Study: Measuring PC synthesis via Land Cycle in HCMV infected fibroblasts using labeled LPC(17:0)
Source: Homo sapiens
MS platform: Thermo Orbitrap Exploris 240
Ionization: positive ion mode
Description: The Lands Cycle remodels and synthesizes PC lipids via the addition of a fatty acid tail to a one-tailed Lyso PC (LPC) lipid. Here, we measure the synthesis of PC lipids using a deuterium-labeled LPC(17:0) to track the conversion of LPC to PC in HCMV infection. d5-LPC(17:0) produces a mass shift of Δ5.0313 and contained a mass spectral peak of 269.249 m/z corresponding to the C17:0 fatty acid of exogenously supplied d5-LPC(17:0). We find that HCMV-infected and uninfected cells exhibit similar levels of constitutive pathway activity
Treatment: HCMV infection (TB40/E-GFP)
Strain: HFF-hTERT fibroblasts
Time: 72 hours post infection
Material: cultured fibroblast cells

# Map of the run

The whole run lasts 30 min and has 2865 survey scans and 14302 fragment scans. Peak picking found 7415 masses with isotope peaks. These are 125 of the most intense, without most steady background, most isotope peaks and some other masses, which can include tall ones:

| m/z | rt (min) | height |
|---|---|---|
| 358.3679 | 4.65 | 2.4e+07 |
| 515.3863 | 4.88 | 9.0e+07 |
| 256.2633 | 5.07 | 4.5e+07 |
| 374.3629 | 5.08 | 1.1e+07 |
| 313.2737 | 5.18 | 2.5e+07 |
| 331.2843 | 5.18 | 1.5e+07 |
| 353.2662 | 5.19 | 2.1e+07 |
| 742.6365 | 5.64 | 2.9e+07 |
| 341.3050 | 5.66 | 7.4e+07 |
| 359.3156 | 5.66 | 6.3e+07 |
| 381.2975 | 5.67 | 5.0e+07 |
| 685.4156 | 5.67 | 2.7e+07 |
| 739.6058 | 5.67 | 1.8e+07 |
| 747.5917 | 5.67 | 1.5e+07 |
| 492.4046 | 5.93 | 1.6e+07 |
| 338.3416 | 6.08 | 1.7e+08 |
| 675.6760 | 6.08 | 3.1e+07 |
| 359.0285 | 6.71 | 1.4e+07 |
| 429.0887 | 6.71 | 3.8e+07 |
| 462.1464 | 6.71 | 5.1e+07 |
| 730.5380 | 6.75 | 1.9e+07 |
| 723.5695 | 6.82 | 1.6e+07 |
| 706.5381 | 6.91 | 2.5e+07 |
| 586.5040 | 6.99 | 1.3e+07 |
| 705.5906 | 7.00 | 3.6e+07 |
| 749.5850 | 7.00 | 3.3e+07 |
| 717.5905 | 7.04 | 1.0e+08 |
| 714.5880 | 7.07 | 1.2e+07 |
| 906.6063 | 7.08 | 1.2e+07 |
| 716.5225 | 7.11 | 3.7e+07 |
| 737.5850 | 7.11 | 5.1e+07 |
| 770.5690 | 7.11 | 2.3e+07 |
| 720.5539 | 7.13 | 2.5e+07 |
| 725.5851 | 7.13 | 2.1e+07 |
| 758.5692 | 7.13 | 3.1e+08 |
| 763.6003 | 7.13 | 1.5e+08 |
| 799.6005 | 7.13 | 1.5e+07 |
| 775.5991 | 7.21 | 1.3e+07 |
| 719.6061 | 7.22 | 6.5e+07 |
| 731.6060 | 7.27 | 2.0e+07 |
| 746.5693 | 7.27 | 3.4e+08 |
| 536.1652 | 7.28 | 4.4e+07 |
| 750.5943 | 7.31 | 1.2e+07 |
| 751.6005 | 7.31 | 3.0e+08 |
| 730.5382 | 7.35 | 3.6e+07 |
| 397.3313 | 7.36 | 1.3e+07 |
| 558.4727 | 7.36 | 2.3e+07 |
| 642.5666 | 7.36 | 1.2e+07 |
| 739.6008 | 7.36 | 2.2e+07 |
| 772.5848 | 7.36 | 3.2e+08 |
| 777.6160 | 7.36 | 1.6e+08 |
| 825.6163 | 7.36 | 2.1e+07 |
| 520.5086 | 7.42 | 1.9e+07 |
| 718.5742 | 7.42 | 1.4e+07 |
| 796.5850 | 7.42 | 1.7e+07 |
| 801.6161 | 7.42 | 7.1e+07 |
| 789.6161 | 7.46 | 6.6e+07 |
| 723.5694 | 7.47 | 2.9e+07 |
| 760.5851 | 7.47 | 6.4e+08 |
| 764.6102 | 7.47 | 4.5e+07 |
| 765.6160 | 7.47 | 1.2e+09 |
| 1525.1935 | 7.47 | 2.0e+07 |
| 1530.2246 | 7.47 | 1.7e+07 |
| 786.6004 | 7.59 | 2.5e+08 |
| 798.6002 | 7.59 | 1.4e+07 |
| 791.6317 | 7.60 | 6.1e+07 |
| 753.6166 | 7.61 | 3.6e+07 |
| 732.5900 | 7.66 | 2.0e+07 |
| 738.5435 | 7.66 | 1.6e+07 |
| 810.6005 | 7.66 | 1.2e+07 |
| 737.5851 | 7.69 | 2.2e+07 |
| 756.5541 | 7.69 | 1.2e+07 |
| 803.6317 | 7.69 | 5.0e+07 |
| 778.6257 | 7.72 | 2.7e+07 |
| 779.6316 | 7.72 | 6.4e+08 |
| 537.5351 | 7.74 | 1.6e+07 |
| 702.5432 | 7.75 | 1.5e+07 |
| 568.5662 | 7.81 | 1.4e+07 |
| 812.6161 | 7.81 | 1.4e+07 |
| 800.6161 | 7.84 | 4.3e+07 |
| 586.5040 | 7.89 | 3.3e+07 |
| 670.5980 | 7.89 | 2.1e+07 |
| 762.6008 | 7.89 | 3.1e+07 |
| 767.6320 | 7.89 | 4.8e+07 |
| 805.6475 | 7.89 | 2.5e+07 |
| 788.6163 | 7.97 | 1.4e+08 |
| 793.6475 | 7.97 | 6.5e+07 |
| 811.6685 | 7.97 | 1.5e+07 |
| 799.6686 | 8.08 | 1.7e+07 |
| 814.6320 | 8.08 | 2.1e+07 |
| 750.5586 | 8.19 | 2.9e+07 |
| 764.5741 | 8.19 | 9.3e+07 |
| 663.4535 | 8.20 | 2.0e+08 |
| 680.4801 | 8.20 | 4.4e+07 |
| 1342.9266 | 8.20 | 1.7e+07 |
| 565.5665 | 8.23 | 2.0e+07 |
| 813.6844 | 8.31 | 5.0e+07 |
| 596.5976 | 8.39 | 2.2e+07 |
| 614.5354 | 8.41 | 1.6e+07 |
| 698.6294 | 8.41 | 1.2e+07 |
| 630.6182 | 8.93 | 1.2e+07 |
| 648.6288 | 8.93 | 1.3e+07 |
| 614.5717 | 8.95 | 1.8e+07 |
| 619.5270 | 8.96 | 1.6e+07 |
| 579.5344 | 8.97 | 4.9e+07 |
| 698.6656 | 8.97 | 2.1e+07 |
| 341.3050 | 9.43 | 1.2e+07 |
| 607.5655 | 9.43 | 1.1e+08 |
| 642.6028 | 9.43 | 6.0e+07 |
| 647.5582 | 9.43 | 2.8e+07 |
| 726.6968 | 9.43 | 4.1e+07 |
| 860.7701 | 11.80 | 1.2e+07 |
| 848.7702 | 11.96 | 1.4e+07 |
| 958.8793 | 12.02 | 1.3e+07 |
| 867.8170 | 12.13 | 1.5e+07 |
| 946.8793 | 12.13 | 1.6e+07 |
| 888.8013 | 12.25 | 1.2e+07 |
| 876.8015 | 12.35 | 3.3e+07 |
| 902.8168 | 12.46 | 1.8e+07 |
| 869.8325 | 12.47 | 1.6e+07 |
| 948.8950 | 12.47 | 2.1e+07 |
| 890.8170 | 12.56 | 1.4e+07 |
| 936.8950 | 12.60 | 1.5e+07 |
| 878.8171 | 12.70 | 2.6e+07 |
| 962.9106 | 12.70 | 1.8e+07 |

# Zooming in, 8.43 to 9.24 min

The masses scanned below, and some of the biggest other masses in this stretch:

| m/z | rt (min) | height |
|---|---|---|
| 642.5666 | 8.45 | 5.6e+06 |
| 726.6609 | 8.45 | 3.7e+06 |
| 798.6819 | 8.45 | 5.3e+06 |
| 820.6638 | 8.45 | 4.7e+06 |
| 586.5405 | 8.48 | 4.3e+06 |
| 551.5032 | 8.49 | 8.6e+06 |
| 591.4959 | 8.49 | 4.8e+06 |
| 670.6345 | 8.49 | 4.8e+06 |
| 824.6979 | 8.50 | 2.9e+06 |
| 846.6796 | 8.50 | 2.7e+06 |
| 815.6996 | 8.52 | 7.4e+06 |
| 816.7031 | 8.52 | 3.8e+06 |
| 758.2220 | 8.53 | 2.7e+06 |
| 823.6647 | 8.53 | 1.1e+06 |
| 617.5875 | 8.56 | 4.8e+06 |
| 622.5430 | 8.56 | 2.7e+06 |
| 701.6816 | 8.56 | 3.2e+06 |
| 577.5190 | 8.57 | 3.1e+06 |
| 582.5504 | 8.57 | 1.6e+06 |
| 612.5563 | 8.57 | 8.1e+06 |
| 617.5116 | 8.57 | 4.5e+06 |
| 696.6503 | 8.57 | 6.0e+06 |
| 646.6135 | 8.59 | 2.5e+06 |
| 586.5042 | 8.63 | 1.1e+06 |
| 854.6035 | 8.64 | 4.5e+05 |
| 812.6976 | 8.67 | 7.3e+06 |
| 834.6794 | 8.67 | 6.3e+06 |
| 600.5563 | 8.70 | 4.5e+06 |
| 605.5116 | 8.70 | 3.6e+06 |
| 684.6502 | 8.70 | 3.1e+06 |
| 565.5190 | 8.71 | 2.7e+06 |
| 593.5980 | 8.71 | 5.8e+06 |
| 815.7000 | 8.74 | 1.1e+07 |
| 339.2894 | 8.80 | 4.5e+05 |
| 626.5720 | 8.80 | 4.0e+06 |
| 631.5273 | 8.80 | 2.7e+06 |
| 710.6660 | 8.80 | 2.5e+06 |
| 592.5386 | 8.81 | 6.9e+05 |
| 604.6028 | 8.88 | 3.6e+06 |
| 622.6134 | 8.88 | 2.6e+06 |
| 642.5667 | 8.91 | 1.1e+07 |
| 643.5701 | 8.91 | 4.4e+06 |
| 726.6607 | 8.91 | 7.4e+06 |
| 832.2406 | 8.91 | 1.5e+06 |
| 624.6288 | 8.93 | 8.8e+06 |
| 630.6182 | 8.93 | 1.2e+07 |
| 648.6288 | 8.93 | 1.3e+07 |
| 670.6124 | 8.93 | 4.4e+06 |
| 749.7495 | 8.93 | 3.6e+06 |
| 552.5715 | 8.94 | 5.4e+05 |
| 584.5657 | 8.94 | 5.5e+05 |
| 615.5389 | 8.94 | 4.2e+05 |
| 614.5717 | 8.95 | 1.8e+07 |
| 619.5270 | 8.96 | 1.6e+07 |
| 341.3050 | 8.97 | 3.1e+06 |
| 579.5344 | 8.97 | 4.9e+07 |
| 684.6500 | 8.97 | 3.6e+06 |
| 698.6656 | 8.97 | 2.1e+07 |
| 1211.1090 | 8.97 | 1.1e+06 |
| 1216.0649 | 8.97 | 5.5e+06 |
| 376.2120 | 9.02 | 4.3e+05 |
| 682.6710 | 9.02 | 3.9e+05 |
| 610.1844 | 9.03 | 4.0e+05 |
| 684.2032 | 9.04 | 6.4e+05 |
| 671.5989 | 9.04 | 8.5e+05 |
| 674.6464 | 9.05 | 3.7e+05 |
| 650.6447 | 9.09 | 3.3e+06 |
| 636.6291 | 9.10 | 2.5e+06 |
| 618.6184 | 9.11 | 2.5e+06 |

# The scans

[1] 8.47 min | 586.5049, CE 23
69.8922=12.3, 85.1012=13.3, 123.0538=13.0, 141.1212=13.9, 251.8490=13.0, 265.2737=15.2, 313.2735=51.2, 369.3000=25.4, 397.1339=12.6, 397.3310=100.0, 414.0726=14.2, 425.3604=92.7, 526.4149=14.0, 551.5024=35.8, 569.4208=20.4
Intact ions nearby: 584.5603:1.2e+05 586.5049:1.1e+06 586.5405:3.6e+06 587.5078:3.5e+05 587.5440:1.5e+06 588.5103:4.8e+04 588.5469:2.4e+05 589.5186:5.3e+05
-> Ion formula C34H68NO6+; adduct and structure open. A better scan would help confirm this. The spectrum may be mixed.

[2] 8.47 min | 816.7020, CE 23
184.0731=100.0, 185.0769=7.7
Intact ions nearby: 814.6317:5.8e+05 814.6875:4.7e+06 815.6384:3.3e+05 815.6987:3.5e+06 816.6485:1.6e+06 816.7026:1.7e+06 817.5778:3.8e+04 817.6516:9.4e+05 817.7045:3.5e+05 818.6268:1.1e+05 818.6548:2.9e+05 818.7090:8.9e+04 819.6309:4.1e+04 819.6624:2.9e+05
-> Likely the lipid SM 42:1;O2 (C47H95N2O6P, [M+H]+). The selected precursor is its M+1 isotope peak.

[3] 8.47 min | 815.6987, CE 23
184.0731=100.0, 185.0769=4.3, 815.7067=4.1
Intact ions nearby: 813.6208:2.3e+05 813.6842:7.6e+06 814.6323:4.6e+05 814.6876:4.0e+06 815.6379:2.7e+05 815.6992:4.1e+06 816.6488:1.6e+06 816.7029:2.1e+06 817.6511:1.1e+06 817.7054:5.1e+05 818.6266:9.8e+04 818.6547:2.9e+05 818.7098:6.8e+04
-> Likely the lipid SM 42:1;O2 (C47H95N2O6P, [M+H]+).
Fragment ions: 184.0731 C5H15NO4P+ | 815.7067 C47H96N2O6P+ (precursor)

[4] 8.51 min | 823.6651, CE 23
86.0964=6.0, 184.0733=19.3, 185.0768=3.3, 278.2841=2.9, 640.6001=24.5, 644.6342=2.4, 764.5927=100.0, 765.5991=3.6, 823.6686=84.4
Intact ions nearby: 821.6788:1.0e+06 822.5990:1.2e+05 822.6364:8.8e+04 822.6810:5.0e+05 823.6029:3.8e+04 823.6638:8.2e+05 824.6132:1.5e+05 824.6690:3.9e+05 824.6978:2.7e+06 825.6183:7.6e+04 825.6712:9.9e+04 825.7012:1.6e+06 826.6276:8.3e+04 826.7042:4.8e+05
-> C46H93N2NaO6P+; most likely C46H93N2O6P as [M+Na]+. No structure assigned. Class: Sphingolipids.
Fragment ions: 86.0964 C5H12N+ | 640.6001 C41H79NNaO2+ (C5H14NO4P lost) | 764.5927 C43H84NNaO6P+ (C3H9N lost) | 823.6686 C46H93N2NaO6P+ (precursor)

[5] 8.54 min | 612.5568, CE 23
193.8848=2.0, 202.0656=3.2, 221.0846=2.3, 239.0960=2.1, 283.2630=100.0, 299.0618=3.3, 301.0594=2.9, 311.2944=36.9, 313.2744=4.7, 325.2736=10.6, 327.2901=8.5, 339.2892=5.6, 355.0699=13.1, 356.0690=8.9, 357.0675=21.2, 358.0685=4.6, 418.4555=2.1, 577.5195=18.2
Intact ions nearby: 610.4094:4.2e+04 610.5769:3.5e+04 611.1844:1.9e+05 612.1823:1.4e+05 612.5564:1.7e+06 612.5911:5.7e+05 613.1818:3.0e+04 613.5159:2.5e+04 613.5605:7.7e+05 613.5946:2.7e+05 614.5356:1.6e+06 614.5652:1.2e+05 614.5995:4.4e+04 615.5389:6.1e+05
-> Ion formula probably C37H74NO5+.
Fragment ions: 283.2630 C18H35O2+ | 311.2944 C20H39O2+ | 313.2744 C19H37O3+ | 325.2736 C20H37O3+ | 327.2901 C20H39O3+ | 339.2892 C21H39O3+ | 577.5195 C37H69O4+ (H2O + NH3 lost)

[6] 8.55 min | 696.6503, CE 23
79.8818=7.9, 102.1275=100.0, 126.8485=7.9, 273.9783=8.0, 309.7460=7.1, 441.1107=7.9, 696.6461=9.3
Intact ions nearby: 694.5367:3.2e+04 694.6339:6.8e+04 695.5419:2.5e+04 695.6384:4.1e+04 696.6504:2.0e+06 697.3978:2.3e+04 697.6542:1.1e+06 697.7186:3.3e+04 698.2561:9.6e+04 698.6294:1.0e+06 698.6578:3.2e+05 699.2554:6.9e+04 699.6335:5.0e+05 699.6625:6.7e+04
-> Ion formula probably C43H86NO5+.
Fragment ions: 102.1275 C6H16N+ | 696.6461 C43H86NO5+ (precursor)

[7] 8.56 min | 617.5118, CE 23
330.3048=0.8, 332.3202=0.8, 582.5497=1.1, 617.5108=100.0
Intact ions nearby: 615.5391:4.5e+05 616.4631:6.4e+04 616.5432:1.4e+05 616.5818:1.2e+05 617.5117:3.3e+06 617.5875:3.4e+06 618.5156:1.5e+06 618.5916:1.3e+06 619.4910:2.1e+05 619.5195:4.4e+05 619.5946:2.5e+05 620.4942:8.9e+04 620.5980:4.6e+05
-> Ion formula probably C37H70NaO5+. This ion alone may not settle the call. The spectrum may be mixed.

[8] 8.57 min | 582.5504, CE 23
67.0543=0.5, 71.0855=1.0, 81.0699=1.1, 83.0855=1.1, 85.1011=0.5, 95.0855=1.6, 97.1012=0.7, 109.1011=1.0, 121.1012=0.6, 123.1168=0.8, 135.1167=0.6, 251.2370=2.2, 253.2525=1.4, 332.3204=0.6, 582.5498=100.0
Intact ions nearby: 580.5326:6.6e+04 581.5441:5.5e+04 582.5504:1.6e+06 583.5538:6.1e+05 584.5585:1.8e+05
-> No confident formula. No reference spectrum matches.

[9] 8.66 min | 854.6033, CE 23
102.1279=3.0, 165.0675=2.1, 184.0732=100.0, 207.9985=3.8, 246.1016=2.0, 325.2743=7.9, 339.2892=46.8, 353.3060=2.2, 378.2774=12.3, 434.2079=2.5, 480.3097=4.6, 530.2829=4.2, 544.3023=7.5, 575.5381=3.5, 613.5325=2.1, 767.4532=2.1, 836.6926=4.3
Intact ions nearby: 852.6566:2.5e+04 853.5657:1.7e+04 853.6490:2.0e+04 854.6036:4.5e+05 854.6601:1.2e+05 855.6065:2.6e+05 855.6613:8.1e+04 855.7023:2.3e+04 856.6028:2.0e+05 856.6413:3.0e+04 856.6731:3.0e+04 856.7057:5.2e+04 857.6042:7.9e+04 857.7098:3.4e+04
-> A weak lead: PC 38:1, C46H90NO8P, [M+K]+. This ion alone may not settle the call.
Fragment ions: 325.2743 C20H37O3+ | 339.2892 C21H39O3+

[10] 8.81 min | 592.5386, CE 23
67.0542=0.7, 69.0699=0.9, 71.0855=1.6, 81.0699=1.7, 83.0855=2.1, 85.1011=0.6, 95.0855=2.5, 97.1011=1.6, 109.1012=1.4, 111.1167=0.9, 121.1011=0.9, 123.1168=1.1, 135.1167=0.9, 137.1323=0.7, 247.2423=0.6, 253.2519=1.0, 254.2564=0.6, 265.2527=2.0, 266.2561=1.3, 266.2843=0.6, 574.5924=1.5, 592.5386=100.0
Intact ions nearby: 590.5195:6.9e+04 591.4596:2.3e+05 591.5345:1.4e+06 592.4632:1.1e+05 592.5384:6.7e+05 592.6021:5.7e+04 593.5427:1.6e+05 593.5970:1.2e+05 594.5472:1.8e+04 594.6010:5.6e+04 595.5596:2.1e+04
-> Ion formula probably C38H71O4+.

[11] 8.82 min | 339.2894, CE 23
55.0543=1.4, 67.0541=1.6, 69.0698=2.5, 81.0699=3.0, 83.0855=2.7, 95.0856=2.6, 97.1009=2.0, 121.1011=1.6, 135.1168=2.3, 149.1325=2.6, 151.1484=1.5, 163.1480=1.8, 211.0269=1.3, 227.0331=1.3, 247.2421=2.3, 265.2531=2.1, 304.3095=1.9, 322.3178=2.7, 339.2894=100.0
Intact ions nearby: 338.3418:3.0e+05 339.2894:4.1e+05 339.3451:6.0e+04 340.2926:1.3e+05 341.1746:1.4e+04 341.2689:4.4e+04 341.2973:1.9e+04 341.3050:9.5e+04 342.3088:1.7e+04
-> A weak lead: MG 18:1, C21H40O4, [M+H-H2O]+.
Fragment ions: 55.0543 C4H7+ | 67.0541 C5H7+ | 69.0698 C5H9+ | 81.0699 C6H9+ | 83.0855 C6H11+ | 95.0856 C7H11+ | 97.1009 C7H13+ | 121.1011 C9H13+ | 135.1168 C10H15+ | 149.1325 C11H17+ (C10H22O3 lost) | 151.1484 C11H19+ (C10H20O3 lost) | 163.1480 C12H19+ (C9H20O3 lost) | 247.2421 C18H31+ (C3H8O3 lost) | 265.2531 C18H33O+ (C3H6O2 lost) | 339.2894 C21H39O3+ (precursor)

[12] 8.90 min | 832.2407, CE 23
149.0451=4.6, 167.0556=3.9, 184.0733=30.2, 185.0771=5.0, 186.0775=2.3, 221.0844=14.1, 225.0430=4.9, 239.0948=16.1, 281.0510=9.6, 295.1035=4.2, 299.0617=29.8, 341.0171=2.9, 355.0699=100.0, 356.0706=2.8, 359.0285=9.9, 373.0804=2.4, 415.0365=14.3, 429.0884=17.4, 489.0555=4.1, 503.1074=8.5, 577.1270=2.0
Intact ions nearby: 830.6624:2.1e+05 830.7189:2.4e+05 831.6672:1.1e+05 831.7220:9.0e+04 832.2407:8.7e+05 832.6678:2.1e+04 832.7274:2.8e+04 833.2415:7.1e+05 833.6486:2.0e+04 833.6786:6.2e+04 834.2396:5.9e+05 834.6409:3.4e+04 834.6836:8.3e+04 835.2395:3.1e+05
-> Reads as siloxane background ion.

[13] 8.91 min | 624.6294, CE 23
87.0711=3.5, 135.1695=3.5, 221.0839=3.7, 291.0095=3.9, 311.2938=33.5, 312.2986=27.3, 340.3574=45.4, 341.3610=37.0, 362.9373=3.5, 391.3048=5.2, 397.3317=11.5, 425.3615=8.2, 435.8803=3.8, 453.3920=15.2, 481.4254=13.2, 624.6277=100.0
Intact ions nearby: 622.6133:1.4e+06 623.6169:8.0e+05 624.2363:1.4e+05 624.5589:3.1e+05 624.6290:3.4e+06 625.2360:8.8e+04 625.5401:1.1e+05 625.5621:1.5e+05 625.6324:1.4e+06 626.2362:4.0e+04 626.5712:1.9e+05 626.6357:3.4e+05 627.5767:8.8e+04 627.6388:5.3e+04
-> Ion formula C40H82NO3+; adduct and structure open. A better scan would help confirm this.

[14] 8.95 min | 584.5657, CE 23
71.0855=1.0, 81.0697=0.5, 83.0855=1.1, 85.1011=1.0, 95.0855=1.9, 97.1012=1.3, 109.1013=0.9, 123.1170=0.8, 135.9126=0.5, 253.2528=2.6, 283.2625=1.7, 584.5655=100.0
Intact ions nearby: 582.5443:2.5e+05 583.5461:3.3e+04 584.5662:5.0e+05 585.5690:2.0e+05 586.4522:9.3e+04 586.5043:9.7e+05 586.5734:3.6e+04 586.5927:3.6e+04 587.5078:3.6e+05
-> No confident formula. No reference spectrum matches.

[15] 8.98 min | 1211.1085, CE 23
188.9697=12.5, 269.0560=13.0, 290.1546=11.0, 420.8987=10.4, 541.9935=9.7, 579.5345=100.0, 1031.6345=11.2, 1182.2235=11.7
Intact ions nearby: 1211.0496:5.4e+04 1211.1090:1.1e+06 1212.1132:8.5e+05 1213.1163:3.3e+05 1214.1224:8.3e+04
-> Ion formula probably C74H148NO10+. This ion alone may not settle the call. Some main peaks are unassigned, so the spectrum may be mixed.

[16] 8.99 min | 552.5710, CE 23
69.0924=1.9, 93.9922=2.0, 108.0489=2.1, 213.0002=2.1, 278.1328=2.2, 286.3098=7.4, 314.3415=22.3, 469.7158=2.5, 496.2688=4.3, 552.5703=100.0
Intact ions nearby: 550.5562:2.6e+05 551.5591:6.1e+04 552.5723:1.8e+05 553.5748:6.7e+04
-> Ion formula probably C36H74NO2+.
Fragment ions: 286.3098 C18H40NO+ | 314.3415 C20H44NO+ | 552.5703 C36H74NO2+ (precursor)

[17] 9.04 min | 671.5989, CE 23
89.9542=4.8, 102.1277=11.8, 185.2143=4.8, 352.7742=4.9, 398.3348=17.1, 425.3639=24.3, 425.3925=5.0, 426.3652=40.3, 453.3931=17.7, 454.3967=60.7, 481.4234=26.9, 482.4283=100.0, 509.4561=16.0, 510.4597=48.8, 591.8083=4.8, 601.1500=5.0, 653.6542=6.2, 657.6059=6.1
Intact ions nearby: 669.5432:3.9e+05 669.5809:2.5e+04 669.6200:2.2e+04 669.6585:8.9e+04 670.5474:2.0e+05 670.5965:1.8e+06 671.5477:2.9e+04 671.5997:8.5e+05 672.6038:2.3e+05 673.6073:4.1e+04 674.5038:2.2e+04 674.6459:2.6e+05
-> Ion formula probably C40H80NO6+. The selected precursor is its M+1 isotope peak.

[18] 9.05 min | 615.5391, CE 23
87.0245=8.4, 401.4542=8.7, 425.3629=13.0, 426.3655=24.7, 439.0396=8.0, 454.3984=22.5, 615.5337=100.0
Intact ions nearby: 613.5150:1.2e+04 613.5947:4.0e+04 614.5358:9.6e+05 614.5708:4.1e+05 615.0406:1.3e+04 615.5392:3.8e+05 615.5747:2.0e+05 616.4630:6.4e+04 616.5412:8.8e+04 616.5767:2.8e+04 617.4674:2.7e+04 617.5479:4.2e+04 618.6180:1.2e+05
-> Ion formula probably C36H72NO6+. The selected precursor is its M+1 isotope peak.

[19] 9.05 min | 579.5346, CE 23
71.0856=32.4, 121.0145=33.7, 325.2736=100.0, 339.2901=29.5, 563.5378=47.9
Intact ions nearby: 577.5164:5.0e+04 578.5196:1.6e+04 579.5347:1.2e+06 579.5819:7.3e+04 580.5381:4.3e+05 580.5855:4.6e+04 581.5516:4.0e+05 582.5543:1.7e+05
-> Ion formula probably C37H71O4+.
Fragment ions: 71.0856 C5H11+ | 325.2736 C20H37O3+ | 339.2901 C21H39O3+

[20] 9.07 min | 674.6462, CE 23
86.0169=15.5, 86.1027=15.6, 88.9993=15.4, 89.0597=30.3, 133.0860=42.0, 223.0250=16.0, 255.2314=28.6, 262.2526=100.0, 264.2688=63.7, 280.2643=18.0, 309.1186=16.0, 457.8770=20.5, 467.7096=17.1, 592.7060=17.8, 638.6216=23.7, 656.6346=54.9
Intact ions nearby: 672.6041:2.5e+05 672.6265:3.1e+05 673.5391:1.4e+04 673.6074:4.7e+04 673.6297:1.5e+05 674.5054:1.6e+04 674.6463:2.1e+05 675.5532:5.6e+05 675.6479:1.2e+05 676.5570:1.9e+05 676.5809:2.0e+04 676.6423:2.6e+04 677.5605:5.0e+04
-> A weak lead: Cer 44:3;O2, C44H83NO3, [M+H]+.
Fragment ions: 255.2314 C16H31O2+ | 262.2526 C18H32N+ | 264.2688 C18H34N+ | 280.2643 C18H34NO+ | 638.6216 C44H80NO+ (2 H2O lost) | 656.6346 C44H82NO2+ (H2O lost)

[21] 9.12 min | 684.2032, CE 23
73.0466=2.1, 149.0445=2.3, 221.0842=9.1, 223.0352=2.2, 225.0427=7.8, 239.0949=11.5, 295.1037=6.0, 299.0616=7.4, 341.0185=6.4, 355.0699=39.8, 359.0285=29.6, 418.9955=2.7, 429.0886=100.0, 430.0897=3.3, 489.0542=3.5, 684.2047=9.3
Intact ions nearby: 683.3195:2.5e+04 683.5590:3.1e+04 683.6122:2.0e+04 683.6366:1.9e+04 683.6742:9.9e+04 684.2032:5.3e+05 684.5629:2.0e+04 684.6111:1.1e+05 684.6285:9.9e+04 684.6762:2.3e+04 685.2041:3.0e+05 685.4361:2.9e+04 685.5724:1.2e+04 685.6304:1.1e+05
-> Reads as siloxane background ion.

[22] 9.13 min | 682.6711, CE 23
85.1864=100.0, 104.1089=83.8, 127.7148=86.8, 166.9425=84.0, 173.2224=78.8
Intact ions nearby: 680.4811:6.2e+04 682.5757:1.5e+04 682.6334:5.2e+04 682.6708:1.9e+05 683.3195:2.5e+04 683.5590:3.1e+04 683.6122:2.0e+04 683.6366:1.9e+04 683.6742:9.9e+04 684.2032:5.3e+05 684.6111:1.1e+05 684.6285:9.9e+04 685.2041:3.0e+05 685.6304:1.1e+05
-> Ion formula C43H88NO4+; adduct and structure open. A better scan would help confirm this. Some main peaks are unassigned, so the spectrum may be mixed.

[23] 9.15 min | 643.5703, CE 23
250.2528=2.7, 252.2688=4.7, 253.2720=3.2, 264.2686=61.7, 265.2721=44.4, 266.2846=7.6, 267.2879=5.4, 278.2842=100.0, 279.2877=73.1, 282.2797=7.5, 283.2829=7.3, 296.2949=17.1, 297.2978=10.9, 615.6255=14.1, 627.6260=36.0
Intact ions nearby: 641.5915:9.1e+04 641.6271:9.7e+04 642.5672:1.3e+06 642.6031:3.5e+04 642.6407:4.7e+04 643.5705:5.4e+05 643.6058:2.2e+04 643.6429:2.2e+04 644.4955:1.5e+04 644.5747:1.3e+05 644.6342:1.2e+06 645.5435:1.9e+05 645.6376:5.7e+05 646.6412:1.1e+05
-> Ion formula C38H76NO6+; adduct and structure open. Class: Glycerolipids. The selected precursor is its M+1 isotope peak.

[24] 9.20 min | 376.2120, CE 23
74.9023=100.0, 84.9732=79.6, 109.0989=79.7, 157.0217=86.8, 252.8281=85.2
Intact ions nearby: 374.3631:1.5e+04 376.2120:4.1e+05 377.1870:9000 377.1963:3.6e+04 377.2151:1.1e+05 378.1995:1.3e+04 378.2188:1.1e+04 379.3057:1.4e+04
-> Ion formula probably C21H30NO5+. A better scan would help confirm this. Some main peaks are unassigned, so the spectrum may be mixed.

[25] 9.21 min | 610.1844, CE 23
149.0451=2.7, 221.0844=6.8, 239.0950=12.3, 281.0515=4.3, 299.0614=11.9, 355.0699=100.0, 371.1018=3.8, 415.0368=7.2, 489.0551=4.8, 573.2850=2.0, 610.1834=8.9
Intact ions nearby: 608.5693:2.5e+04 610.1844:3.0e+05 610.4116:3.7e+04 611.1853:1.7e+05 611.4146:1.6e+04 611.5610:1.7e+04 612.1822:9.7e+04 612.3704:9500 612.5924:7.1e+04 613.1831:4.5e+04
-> Reads as siloxane background ion.

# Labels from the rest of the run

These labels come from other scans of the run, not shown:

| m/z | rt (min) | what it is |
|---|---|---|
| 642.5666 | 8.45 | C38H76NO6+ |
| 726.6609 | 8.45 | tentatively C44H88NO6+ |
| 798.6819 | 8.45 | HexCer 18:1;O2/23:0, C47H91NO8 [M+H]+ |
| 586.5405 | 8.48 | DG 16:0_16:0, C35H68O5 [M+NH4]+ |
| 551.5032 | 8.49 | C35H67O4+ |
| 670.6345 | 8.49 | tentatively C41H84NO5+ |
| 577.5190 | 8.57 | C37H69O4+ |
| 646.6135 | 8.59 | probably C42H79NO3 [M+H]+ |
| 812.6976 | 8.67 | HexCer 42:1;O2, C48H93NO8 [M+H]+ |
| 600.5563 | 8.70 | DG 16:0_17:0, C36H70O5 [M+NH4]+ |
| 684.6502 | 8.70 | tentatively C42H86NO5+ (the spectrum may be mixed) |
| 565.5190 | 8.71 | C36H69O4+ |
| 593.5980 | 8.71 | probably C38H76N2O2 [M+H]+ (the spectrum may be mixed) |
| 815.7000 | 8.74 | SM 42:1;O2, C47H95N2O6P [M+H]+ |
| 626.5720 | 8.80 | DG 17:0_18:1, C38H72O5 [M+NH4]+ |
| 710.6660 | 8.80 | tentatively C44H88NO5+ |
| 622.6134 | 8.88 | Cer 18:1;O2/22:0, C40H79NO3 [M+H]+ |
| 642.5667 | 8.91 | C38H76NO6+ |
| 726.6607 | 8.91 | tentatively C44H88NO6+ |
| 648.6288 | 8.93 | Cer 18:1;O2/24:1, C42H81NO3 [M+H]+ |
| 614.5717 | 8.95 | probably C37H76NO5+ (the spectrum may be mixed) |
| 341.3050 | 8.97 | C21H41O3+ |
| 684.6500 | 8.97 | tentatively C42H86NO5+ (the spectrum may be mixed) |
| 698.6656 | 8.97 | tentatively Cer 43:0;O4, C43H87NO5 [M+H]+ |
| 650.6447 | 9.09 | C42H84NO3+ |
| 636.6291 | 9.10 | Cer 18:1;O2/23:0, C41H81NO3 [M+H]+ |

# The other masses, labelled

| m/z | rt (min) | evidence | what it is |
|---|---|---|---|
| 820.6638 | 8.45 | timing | probably [M+Na]+ of the molecule that gives 798.6819 (HexCer 18:1;O2/23:0) |
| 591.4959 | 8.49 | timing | probably [M+Na]+ of the molecule that gives 586.5405 (DG 16:0_16:0) |
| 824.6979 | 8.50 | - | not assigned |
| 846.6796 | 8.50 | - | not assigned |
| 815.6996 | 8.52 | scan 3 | likely SM 42:1;O2, C47H95N2O6P [M+H]+ |
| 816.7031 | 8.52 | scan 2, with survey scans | probably an isotope peak of 815.6996 |
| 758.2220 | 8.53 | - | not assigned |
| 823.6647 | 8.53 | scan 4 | probably C46H93N2O6P [M+Na]+ |
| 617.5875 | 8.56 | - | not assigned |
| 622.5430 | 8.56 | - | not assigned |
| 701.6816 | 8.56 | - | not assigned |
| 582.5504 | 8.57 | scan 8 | not assigned |
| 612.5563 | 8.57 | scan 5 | tentatively C37H74NO5+ |
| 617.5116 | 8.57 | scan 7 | tentatively C37H70NaO5+ (the spectrum may be mixed) |
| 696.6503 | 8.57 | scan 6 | tentatively C43H86NO5+ |
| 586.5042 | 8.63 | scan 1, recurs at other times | probably C34H68NO6+ (the spectrum may be mixed) (perhaps background, or a peak's tail) |
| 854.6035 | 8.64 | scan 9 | tentatively PC 38:1, C46H90NO8P [M+K]+ |
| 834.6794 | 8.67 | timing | probably [M+Na]+ of the molecule that gives 812.6976 (HexCer 42:1;O2) |
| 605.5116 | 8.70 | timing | probably [M+Na]+ of the molecule that gives 600.5563 (DG 16:0_17:0) |
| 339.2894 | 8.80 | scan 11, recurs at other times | tentatively MG 18:1, C21H40O4 [M+H-H2O]+ (perhaps background, or a peak's tail) |
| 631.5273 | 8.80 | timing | probably [M+Na]+ of the molecule that gives 626.5720 (DG 17:0_18:1) |
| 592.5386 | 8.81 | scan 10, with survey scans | probably an isotope peak of 591.5347 |
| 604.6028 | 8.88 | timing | probably [M+H-H2O]+ of the molecule that gives 622.6134 (Cer 18:1;O2/22:0) |
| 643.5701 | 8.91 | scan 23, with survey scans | probably an isotope peak of 642.5667 |
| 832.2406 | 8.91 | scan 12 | probably a siloxane background ion |
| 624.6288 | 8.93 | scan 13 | probably C40H82NO3+ |
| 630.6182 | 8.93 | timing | probably [M+H-H2O]+ of the molecule that gives 648.6288 (Cer 18:1;O2/24:1) |
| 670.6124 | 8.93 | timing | probably [M+Na]+ of the molecule that gives 648.6288 (Cer 18:1;O2/24:1) |
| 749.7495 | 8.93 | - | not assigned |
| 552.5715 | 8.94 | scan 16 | tentatively C36H74NO2+ |
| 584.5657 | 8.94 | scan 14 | not assigned |
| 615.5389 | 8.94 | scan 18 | perhaps an isotope peak of C36H72NO6+ |
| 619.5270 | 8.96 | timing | probably [M+Na]+ of the molecule that gives 614.5717 (C37H72O5) |
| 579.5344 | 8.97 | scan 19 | tentatively C37H71O4+ |
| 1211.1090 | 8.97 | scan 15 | tentatively C74H148NO10+ (the spectrum may be mixed) |
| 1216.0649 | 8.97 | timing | probably [2M+Na]+ of the molecule that gives 614.5717 (C37H72O5) |
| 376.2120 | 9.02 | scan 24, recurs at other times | tentatively C21H30NO5+ (the spectrum may be mixed) (perhaps background, or a peak's tail) |
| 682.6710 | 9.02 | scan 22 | probably C43H88NO4+ (the spectrum may be mixed) |
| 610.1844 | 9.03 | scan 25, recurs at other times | probably a siloxane background ion (perhaps background, or a peak's tail) |
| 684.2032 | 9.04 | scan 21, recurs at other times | probably a siloxane background ion (perhaps background, or a peak's tail) |
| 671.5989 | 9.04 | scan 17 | perhaps an isotope peak of C40H80NO6+ |
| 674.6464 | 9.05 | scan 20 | tentatively Cer 44:3;O2, C44H83NO3 [M+H]+ |
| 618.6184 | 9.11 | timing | probably [M+H-H2O]+ of the molecule that gives 636.6291 (Cer 18:1;O2/23:0) |

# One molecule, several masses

- At 8.45 min, 2 masses probably come from one molecule, HexCer 18:1;O2/23:0 (C47H91NO8): 798.6819 [M+H]+ and 820.6638 [M+Na]+.
- At 8.48 min, 2 masses probably come from one molecule, DG 16:0_16:0 (C35H68O5): 586.5405 [M+NH4]+ and 591.4959 [M+Na]+.
- At 8.67 min, 2 masses probably come from one molecule, HexCer 42:1;O2 (C48H93NO8): 812.6976 [M+H]+ and 834.6794 [M+Na]+.
- At 8.70 min, 2 masses probably come from one molecule, DG 16:0_17:0 (C36H70O5): 600.5563 [M+NH4]+ and 605.5116 [M+Na]+.
- At 8.80 min, 2 masses probably come from one molecule, DG 17:0_18:1 (C38H72O5): 626.5720 [M+NH4]+ and 631.5273 [M+Na]+.
- At 8.88 min, 2 masses probably come from one molecule, Cer 18:1;O2/22:0 (C40H79NO3): 622.6134 [M+H]+ and 604.6028 [M+H-H2O]+.
- At 8.93 min, 3 masses probably come from one molecule, Cer 18:1;O2/24:1 (C42H81NO3): 648.6288 [M+H]+, 670.6124 [M+Na]+ and 630.6182 [M+H-H2O]+.
- At 8.95 min, 3 masses probably come from one molecule, C37H72O5: 614.5717 [M+NH4]+, 619.5270 [M+Na]+ and 1216.0649 [2M+Na]+.
- At 9.10 min, 2 masses probably come from one molecule, Cer 18:1;O2/23:0 (C41H81NO3): 636.6291 [M+H]+ and 618.6184 [M+H-H2O]+.